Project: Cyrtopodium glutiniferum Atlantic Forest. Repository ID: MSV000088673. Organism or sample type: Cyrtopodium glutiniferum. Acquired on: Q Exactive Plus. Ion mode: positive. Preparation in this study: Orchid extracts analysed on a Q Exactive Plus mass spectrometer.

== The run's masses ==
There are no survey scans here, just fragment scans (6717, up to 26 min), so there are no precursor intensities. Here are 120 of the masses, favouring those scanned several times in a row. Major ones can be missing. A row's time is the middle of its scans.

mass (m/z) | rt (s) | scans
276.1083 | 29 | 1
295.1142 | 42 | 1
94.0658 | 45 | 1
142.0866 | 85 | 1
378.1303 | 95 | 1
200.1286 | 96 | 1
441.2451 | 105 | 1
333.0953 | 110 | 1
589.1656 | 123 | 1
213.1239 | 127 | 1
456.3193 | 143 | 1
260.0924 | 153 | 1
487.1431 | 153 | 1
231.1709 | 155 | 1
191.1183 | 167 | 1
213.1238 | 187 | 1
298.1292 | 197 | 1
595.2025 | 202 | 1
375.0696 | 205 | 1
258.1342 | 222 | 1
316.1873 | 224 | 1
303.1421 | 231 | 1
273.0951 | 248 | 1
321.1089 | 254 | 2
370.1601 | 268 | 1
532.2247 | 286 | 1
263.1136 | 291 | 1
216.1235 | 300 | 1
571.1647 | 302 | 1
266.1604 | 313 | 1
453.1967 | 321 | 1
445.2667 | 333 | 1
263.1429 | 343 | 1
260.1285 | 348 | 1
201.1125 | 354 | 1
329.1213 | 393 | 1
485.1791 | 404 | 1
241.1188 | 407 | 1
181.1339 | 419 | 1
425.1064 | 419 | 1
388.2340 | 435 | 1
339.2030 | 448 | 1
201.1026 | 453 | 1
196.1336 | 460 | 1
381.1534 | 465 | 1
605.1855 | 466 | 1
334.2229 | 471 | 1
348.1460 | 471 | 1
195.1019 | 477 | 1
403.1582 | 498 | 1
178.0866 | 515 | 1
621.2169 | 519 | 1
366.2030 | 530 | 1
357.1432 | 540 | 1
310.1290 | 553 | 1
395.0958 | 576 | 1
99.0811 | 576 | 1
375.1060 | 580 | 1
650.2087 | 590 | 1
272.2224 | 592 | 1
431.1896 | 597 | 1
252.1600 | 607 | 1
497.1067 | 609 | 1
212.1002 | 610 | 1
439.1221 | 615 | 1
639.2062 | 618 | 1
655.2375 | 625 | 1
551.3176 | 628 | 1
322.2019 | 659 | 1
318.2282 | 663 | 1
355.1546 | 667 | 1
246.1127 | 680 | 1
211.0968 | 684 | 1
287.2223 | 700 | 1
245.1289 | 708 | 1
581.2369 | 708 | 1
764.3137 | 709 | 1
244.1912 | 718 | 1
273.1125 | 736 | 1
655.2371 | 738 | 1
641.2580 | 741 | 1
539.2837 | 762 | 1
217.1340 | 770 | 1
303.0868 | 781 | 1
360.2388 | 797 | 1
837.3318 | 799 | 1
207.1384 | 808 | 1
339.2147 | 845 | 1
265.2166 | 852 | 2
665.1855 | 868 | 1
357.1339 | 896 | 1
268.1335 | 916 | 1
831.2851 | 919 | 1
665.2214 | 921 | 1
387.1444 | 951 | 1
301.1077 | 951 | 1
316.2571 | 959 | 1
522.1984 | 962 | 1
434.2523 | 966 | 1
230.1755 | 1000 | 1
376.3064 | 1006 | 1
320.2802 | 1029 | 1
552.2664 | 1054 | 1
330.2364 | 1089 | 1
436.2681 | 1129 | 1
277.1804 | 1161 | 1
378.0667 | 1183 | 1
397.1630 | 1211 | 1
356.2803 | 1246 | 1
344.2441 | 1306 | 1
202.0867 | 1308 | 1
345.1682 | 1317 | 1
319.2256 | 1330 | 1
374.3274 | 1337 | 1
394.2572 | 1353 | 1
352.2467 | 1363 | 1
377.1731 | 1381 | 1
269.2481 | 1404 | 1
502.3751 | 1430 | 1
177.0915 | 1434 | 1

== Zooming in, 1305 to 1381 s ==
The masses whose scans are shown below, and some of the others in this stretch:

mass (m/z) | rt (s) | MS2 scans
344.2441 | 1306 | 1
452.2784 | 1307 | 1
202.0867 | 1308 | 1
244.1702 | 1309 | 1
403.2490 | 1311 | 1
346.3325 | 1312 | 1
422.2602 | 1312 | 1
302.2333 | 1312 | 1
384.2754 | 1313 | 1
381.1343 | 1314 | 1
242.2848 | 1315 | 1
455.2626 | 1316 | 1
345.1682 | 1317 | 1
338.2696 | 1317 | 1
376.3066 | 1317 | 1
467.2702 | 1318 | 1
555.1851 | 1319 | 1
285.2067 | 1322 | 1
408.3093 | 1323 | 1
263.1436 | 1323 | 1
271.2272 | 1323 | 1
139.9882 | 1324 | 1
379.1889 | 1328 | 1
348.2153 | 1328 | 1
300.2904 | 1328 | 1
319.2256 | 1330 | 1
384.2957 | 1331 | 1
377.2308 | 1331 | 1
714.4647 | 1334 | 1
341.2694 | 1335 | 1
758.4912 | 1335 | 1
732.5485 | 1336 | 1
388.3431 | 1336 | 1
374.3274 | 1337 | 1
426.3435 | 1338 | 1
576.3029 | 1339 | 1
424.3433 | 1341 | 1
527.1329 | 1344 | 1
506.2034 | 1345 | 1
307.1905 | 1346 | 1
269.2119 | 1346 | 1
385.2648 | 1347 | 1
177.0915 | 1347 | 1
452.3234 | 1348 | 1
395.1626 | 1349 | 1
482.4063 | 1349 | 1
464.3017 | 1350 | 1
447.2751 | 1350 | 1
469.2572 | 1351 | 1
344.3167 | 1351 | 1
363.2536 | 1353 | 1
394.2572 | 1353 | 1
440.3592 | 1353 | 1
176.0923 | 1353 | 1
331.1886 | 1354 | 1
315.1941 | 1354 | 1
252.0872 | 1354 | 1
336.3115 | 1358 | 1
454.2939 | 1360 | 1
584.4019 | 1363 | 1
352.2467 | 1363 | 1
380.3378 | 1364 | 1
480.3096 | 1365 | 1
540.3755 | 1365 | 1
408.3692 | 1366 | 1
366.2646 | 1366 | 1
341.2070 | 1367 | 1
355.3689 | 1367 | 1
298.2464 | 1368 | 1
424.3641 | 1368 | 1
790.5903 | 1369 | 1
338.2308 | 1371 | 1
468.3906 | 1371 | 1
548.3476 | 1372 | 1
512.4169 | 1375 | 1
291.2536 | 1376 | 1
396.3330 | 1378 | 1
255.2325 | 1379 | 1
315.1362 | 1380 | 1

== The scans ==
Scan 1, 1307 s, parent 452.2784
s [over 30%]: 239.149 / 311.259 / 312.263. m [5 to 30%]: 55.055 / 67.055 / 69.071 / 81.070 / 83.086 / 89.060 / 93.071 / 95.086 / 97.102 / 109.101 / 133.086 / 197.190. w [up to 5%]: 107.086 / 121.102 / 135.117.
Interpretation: Fragments are those of a lysophosphatidylethanolamine. Mass fits LPE 16:1, C21H42NO7P, as [M+H]+.
Peaks: 55.055: C4H7+ | 67.055: C5H7+ | 69.071: C5H9+ | 81.070: C6H9+ | 83.086: C6H11+ | 89.060: C4H9O2+ | 93.071: C7H9+ | 95.086: C7H11+ | 97.102: C7H13+ | 107.086: C8H11+ | 109.101: C8H13+ | 121.102: C9H13+ | 133.086: C6H13O3+ | 135.117: C10H15+ | 197.190: C13H25O+ | 311.259: C19H35O3+

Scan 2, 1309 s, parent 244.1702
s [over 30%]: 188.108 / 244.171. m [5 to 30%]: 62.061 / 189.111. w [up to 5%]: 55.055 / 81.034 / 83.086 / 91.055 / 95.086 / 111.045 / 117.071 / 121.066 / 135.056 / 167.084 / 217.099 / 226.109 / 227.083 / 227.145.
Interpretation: The ion is C16H22NO+. (p = 1.00).
Peaks: 62.061: C2H8NO+ | 188.108: C12H14NO+ | 244.171: C16H22NO+ (precursor)

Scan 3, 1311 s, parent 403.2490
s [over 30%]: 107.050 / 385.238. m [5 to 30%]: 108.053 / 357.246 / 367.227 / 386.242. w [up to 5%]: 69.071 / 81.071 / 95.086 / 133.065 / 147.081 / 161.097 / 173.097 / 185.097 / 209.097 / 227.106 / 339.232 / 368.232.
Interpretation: The ion is C24H35O5+. (p = 0.99).
Peaks: 107.050: C7H7O+ | 385.238: C24H33O4+

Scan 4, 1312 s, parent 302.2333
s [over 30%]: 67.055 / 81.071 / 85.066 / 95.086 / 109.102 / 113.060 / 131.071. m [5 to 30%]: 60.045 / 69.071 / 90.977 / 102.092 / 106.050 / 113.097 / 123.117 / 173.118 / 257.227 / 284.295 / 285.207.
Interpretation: The ion is C16H32NO4+. (p = 0.97).
Peaks: 67.055: C5H7+ | 69.071: C5H9+ | 81.071: C6H9+ | 85.066: C5H9O+ | 95.086: C7H11+ | 109.102: C8H13+ | 113.060: C6H9O2+ | 113.097: C7H13O+ | 123.117: C9H15+ | 131.071: C6H11O3+ | 173.118: C9H17O3+ | 285.207: C16H29O4+

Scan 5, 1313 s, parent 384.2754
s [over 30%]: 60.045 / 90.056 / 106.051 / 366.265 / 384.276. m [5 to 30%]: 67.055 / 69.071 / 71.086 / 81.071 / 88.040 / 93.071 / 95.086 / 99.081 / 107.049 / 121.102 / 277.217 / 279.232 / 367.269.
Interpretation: Likely formula C21H37NO5 ([M+H]+, ion C21H38NO5+). (p = 0.91).
Peaks: 60.045: C2H6NO+ | 67.055: C5H7+ | 69.071: C5H9+ | 71.086: C5H11+ | 81.071: C6H9+ | 88.040: C3H6NO2+ | 90.056: C3H8NO2+ | 93.071: C7H9+ | 95.086: C7H11+ | 99.081: C6H11O+ | 106.051: C3H8NO3+ | 107.049: C7H7O+ | 121.102: C9H13+ | 277.217: C18H29O2+ | 366.265: C21H36NO4+ | 384.276: C21H38NO5+ (precursor)

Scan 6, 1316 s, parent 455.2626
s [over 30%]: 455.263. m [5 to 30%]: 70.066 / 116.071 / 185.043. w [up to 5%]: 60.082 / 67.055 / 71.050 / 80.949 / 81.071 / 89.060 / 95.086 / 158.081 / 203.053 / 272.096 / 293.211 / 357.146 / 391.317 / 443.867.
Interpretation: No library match. No confident formula. Neutral losses: C6H10O5 to 293.211. By mass alone: 116.071 C5H10NO2+, 95.086 C7H11+, 89.060 C4H9O2+, 81.071 C6H9+, 71.050 C4H7O+, 70.066 C4H8N+. Possible markers: 70.066 (proline immonium).

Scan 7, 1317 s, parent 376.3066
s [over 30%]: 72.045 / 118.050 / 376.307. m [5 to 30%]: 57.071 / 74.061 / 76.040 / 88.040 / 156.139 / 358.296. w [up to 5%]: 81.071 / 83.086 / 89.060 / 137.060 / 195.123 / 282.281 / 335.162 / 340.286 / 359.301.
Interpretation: Likely formula C20H41NO5 ([M+H]+, ion C20H42NO5+). (p = 0.95). Class: Carboxylic acids and derivatives.
Peaks: 57.071: C4H9+ | 72.045: C3H6NO+ | 74.061: C3H8NO+ | 76.040: C2H6NO2+ | 81.071: C6H9+ | 83.086: C6H11+ | 88.040: C3H6NO2+ | 118.050: C4H8NO3+ | 137.060: C8H9O2+ | 156.139: C9H18NO+ | 195.123: C8H19O5+ | 282.281: C18H36NO+ | 340.286: C20H38NO3+ | 358.296: C20H40NO4+ | 376.307: C20H42NO5+ (precursor)
Chance of each structure for C20H41NO5 [M+H]+: CCCCCCCCCCCCCCC(O)C(O)C(CO)NCC(=O)O (in silico) 0.19 | something else 0.81

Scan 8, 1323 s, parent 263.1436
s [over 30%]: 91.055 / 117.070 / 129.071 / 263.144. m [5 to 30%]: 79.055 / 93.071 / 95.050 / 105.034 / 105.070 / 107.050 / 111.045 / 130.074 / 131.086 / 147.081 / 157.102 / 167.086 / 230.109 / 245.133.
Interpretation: The ion is C19H19O+. (p = 1.00).
Peaks: 79.055: C6H7+ | 91.055: C7H7+ | 93.071: C7H9+ | 95.050: C6H7O+ | 105.034: C7H5O+ | 105.070: C8H9+ | 107.050: C7H7O+ | 117.070: C9H9+ | 129.071: C10H9+ | 131.086: C10H11+ | 147.081: C10H11O+ | 157.102: C12H13+ | 167.086: C13H11+ | 245.133: C19H17+ | 263.144: C19H19O+ (precursor)

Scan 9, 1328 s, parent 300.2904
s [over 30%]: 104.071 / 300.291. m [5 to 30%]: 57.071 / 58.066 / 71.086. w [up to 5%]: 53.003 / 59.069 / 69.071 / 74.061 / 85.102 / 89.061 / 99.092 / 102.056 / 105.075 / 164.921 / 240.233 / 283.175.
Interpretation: The ion is C18H38NO2+. (p = 1.00).
Peaks: 57.071: C4H9+ | 58.066: C3H8N+ | 71.086: C5H11+ | 85.102: C6H13+ | 104.071: C4H10NO2+ | 240.233: C15H30NO+ | 300.291: C18H38NO2+ (precursor)
Chance of each structure: laurcetium, CCCCCCCCCCCC[N+](C)(C)CC(=O)OCC as [M]+ 0.06 | carboxymethyl-dimethyl-tetradecylazanium, CCCCCCCCCCCCCC[N+](C)(C)CC(=O)O as [M+H]+ 0.04 | something else 0.90

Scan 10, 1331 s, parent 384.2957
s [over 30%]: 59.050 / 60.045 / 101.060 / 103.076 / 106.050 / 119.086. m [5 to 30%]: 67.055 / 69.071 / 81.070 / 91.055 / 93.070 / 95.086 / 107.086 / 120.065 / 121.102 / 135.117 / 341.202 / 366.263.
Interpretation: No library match. No confident formula. By mass alone: 121.102 C9H13+, 119.086 C9H11+, 107.086 C8H11+, 106.050 C3H8NO3+, 103.076 C5H11O2+, 101.060 C5H9O2+, 95.086 C7H11+, 93.070 C7H9+, 91.055 C7H7+, 81.070 C6H9+, 69.071 C5H9+, 67.055 C5H7+.

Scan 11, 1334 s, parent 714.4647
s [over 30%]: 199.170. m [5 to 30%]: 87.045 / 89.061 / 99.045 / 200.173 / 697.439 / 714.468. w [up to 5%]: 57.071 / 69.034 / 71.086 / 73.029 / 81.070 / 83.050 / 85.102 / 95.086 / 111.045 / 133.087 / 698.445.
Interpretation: Likely formula C34H64O14 ([M+NH4]+, ion C34H68NO14+). (p = 0.93).
Peaks: 87.045: C4H7O2+ | 89.061: C4H9O2+ | 99.045: C5H7O2+ | 133.087: C6H13O3+ | 199.170: C12H23O2+ | 697.439: C34H65O14+ | 714.468: C34H68NO14+ (precursor)

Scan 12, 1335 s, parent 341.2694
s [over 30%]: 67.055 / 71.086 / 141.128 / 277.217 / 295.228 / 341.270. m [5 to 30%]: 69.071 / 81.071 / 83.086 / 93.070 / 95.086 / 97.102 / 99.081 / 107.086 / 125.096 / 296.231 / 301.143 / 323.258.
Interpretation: Likely formula C20H36O4 ([M+H]+, ion C20H37O4+). (p = 0.93).
Peaks: 67.055: C5H7+ | 69.071: C5H9+ | 71.086: C5H11+ | 81.071: C6H9+ | 83.086: C6H11+ | 93.070: C7H9+ | 95.086: C7H11+ | 97.102: C7H13+ | 99.081: C6H11O+ | 107.086: C8H11+ | 125.096: C8H13O+ | 141.128: C9H17O+ | 277.217: C18H29O2+ | 295.228: C18H31O3+ | 341.270: C20H37O4+ (precursor)

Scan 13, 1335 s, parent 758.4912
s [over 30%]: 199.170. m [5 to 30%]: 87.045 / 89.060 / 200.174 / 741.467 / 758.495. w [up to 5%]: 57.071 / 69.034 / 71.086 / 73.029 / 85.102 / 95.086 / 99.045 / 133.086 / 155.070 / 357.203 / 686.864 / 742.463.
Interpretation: Likely formula C36H68O15 ([M+NH4]+, ion C36H72NO15+). (p = 0.95).
Peaks: 71.086: C5H11+ | 87.045: C4H7O2+ | 89.060: C4H9O2+ | 99.045: C5H7O2+ | 199.170: C12H23O2+ | 741.467: C36H69O15+ | 758.495: C36H72NO15+ (precursor)
Chance of each structure for C36H68O15 [M+NH4]+: CCCCCCCCCC(=O)OCCOCCOCCOCCOCCOCCOCCOCCOCCOCCOC(=O)CCCCC(=O)O 0.43 | something else 0.57

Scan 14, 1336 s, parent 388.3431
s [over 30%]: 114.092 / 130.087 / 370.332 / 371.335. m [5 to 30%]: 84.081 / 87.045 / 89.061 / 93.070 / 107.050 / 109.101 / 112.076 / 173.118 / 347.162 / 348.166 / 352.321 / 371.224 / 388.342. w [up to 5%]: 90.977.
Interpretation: The ion is C22H46NO4+. (p = 0.94).
Peaks: 84.081: C5H10N+ | 87.045: C4H7O2+ | 93.070: C7H9+ | 107.050: C7H7O+ | 109.101: C8H13+ | 112.076: C6H10NO+ | 114.092: C6H12NO+ | 130.087: C6H12NO2+ | 173.118: C9H17O3+ | 388.342: C22H46NO4+ (precursor)

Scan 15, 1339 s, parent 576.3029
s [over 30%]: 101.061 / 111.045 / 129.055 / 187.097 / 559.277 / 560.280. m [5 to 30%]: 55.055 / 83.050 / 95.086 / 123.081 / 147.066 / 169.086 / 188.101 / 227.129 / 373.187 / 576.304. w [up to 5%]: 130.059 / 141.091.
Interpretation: Likely formula C27H42O12 ([M+NH4]+, ion C27H46NO12+). (p = 0.89).
Peaks: 55.055: C4H7+ | 83.050: C5H7O+ | 95.086: C7H11+ | 101.061: C5H9O2+ | 111.045: C6H7O2+ | 123.081: C8H11O+ | 129.055: C6H9O3+ | 141.091: C8H13O2+ | 147.066: C6H11O4+ | 169.086: C9H13O3+ | 187.097: C9H15O4+ | 227.129: C12H19O4+ | 373.187: C18H29O8+ | 559.277: C27H43O12+ | 576.304: C27H46NO12+ (precursor)

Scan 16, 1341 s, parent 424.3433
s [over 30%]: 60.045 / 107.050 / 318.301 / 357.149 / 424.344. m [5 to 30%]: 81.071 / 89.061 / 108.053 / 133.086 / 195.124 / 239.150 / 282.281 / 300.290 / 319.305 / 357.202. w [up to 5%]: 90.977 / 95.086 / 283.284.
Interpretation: The ion is C25H46NO4+. (p = 1.00).
Peaks: 60.045: C2H6NO+ | 81.071: C6H9+ | 95.086: C7H11+ | 107.050: C7H7O+ | 282.281: C18H36NO+ | 318.301: C18H40NO3+ | 424.344: C25H46NO4+ (precursor)

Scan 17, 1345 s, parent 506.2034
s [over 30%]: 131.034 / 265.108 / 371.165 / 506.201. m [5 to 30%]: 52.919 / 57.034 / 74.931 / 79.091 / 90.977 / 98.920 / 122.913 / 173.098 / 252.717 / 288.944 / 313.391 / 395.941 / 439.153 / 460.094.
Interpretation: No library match. No confident formula. By mass alone: 131.034 C5H7O4+, 57.034 C3H5O+.

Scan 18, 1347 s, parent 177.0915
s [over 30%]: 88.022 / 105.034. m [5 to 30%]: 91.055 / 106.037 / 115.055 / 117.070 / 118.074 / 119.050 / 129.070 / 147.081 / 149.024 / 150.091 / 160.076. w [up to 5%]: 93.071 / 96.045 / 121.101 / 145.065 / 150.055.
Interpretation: The ion is C11H13O2+. (p = 0.93).
Peaks: 91.055: C7H7+ | 105.034: C7H5O+ | 115.055: C9H7+ | 117.070: C9H9+ | 119.050: C8H7O+ | 129.070: C10H9+ | 145.065: C10H9O+ | 147.081: C10H11O+

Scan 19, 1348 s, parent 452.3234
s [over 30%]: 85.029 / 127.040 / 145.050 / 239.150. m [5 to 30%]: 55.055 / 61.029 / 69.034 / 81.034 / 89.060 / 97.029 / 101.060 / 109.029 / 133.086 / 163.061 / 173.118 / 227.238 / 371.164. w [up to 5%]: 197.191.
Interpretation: Likely formula C22H42O8 ([M+NH4]+, ion C22H46NO8+). (p = 0.99).
Peaks: 55.055: C4H7+ | 61.029: C2H5O2+ | 69.034: C4H5O+ | 81.034: C5H5O+ | 85.029: C4H5O2+ | 89.060: C4H9O2+ | 97.029: C5H5O2+ | 101.060: C5H9O2+ | 109.029: C6H5O2+ | 127.040: C6H7O3+ | 133.086: C6H13O3+ | 145.050: C6H9O4+ | 163.061: C6H11O5+ | 173.118: C9H17O3+ | 227.238: C15H31O+ | 239.150: C10H23O6+
Chance of each structure for C22H42O8 [M+NH4]+: CCCCCCCCCCCCCCC(OC1OC(CO)C(O)C(O)C1O)C(=O)O (in silico) 0.12 | something else 0.88

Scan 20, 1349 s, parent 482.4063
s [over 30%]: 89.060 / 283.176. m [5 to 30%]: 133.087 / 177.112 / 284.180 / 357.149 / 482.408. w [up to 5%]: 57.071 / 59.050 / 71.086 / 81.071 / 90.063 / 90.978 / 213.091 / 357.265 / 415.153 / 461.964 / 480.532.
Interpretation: Likely formula C25H52O7 ([M+NH4]+, ion C25H56NO7+). (p = 0.90). Class: Organooxygen compounds.
Peaks: 283.176: C12H27O7+ | 482.408: C25H56NO7+ (precursor)
Chance of each structure for C25H52O7 [M+NH4]+: CCCCCCCCCCCCCOCCOCCOCCOCCOCCOCCO 0.28 | CCCCCCCCCCCC(C)OCCOCCOCCOCCOCCOCCO (in silico) 0.06 | something else 0.66

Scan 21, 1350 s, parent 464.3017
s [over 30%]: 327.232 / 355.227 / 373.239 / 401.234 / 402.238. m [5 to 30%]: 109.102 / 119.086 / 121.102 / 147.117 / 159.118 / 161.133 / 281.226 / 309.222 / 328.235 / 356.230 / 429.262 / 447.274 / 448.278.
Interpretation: Likely formula C26H38O6 ([M+NH4]+, ion C26H42NO6+).

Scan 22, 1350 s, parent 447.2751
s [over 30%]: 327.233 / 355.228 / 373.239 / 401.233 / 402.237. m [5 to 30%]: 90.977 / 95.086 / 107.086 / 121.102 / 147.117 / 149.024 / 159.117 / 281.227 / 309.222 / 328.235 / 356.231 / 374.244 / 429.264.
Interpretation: Appears at about the same time as scan 21, and together they fit one molecule, C26H38O6, as [M+NH4]+ there and [M+H]+ here. So this ion is probably C26H39O6+.

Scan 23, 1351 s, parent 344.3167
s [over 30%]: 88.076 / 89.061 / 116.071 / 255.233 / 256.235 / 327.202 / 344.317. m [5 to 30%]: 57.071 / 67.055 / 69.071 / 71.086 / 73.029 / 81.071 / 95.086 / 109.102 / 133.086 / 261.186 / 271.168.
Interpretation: The ion is C20H42NO3+. (p = 0.98).
Peaks: 57.071: C4H9+ | 67.055: C5H7+ | 69.071: C5H9+ | 71.086: C5H11+ | 73.029: C3H5O2+ | 81.071: C6H9+ | 88.076: C4H10NO+ | 95.086: C7H11+ | 109.102: C8H13+ | 116.071: C5H10NO2+ | 255.233: C16H31O2+ | 344.317: C20H42NO3+ (precursor)

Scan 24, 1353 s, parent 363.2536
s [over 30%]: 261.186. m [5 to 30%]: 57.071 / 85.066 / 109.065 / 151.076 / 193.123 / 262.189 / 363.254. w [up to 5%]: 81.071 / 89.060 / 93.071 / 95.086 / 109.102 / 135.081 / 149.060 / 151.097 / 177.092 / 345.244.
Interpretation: The ion is C22H35O4+. (p = 1.00).
Peaks: 57.071: C4H9+ | 85.066: C5H9O+ | 109.065: C7H9O+ | 151.076: C9H11O2+ | 151.097: C6H15O4+ | 193.123: C12H17O2+ | 261.186: C17H25O2+ | 345.244: C22H33O3+ | 363.254: C22H35O4+ (precursor)

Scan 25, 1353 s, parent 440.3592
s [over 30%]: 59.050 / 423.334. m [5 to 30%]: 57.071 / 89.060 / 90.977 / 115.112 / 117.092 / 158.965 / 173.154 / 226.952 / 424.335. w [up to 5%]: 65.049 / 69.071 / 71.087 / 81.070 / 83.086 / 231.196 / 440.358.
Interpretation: Likely formula C22H46O7 ([M+NH4]+, ion C22H50NO7+). (p = 0.96).
Peaks: 57.071: C4H9+ | 59.050: C3H7O+ | 81.070: C6H9+ | 89.060: C4H9O2+ | 115.112: C7H15O+ | 117.092: C6H13O2+ | 173.154: C10H21O2+ | 423.334: C22H47O7+ | 440.358: C22H50NO7+ (precursor)
Chance of each structure for C22H46O7 [M+NH4]+: CCCCOCC(C)OCC(C)OCC(C)OCC(C)OCC(C)OCC(C)O 0.34 | CCCCOC(C)COC(C)COC(C)COC(C)COC(C)COC(C)CO 0.07 | CCCCOCCCOCCCOCCCOCCCOCCCOCCCO (in silico) 0.03 | something else 0.56

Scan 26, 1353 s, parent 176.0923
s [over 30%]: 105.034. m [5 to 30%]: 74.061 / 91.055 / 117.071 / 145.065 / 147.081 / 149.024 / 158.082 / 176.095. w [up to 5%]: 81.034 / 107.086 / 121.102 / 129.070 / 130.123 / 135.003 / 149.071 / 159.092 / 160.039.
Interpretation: The ion is C7H14NO4+. (p = 0.94).
Peaks: 74.061: C3H8NO+ | 105.034: C7H5O+ | 158.082: C7H12NO3+ | 176.095: C7H14NO4+ (precursor)

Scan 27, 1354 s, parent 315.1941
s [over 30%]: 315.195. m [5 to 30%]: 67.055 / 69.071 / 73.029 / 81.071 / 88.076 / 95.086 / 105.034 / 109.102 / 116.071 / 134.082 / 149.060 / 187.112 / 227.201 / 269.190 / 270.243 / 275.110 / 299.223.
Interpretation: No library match. No confident formula. Neutral losses: CH2O2 to 269.190. By mass alone: 109.102 C8H13+, 95.086 C7H11+, 88.076 C4H10NO+, 81.071 C6H9+, 73.029 C3H5O2+, 67.055 C5H7+.

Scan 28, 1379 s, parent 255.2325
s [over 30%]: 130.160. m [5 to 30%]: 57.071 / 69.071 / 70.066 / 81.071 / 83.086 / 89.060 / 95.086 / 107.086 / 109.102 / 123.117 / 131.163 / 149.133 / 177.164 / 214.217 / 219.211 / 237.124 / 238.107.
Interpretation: Likely formula C16H30O2 ([M+H]+, ion C16H31O2+).

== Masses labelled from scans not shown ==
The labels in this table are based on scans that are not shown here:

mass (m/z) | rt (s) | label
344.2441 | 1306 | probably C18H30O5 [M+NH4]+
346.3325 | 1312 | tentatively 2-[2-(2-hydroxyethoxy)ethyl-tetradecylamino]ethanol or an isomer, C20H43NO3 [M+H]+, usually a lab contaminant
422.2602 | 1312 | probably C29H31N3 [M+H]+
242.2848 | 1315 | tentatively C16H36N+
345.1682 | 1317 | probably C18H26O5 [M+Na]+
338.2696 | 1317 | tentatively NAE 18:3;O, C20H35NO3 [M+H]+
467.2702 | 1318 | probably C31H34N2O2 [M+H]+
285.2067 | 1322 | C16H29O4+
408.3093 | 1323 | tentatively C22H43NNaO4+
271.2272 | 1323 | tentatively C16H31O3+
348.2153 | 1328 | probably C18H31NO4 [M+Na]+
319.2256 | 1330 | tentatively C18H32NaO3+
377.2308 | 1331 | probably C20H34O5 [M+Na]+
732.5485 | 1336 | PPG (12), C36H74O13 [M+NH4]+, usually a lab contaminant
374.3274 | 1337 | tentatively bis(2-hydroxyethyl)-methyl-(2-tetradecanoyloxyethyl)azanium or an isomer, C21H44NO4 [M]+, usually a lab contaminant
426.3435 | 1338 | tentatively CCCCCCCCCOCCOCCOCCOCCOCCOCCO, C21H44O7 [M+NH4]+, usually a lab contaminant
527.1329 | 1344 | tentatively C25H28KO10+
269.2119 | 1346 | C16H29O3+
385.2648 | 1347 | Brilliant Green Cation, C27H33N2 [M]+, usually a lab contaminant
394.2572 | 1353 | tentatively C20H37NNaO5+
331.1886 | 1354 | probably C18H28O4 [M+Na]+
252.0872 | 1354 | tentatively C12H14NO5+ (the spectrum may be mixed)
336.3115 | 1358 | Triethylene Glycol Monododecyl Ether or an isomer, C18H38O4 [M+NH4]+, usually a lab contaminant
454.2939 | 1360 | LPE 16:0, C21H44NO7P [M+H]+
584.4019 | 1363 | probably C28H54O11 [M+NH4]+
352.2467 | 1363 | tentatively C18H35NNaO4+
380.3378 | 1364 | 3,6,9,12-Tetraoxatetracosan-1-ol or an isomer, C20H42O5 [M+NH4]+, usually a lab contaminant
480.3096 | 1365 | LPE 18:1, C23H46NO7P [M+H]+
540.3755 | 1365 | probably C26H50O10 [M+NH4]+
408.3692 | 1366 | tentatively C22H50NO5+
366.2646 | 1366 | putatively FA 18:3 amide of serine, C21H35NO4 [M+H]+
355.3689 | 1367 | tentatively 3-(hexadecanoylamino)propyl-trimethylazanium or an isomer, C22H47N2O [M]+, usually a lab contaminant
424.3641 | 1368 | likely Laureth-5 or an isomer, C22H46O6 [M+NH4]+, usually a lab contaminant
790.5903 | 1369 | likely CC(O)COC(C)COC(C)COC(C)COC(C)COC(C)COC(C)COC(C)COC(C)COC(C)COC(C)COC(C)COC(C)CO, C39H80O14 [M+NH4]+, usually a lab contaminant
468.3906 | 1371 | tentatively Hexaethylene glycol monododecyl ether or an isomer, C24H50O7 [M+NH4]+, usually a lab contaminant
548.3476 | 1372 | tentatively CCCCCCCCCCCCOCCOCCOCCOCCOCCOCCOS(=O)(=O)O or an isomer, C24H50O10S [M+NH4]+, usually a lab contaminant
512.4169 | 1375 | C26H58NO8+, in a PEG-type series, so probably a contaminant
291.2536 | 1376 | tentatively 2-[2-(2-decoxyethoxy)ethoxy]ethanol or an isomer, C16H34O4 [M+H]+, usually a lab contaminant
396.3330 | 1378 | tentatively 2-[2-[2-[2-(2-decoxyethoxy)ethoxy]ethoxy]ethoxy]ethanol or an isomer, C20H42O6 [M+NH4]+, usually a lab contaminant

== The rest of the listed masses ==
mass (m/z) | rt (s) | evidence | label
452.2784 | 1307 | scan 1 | LPE 16:1, C21H42NO7P [M+H]+
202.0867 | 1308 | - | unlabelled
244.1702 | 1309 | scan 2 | C16H22NO+
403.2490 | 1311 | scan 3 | C24H35O5+
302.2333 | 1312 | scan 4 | C16H32NO4+
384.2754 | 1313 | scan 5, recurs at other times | probably C21H37NO5 [M+H]+ (perhaps background, or a peak's tail)
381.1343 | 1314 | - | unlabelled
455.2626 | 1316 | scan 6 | unlabelled
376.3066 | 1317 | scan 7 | probably C20H41NO5 [M+H]+
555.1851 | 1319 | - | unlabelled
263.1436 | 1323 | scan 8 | C19H19O+
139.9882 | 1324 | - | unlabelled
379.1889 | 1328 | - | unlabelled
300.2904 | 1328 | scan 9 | C18H38NO2+
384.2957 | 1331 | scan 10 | unlabelled
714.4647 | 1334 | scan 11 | probably C34H64O14 [M+NH4]+
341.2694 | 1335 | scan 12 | probably C20H36O4 [M+H]+
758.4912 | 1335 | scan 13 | probably C36H68O15 [M+NH4]+
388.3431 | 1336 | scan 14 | C22H46NO4+
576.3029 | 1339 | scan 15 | probably C27H42O12 [M+NH4]+
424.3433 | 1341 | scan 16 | C25H46NO4+
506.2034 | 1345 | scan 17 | unlabelled
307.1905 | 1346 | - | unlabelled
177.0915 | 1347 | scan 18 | C11H13O2+
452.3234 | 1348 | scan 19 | probably C22H42O8 [M+NH4]+
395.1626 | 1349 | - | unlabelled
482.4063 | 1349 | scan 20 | probably C25H52O7 [M+NH4]+
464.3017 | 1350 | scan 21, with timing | probably [M+NH4]+ of the molecule that gives 447.2751 (C26H38O6)
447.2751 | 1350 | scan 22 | probably C26H38O6 [M+H]+
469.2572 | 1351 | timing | probably [M+Na]+ of the molecule that gives 447.2751 (C26H38O6)
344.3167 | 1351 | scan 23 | C20H42NO3+
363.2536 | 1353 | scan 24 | C22H35O4+
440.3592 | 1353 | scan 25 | probably C22H46O7 [M+NH4]+
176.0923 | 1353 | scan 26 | C7H14NO4+
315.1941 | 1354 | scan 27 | unlabelled
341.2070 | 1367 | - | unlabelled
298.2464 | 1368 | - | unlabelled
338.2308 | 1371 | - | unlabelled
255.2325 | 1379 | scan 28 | probably C16H30O2 [M+H]+
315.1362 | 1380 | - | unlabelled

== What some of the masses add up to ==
- At 1350 s, 3 masses probably come from one molecule, C26H38O6: 447.2751 [M+H]+, 469.2572 [M+Na]+ and 464.3017 [M+NH4]+.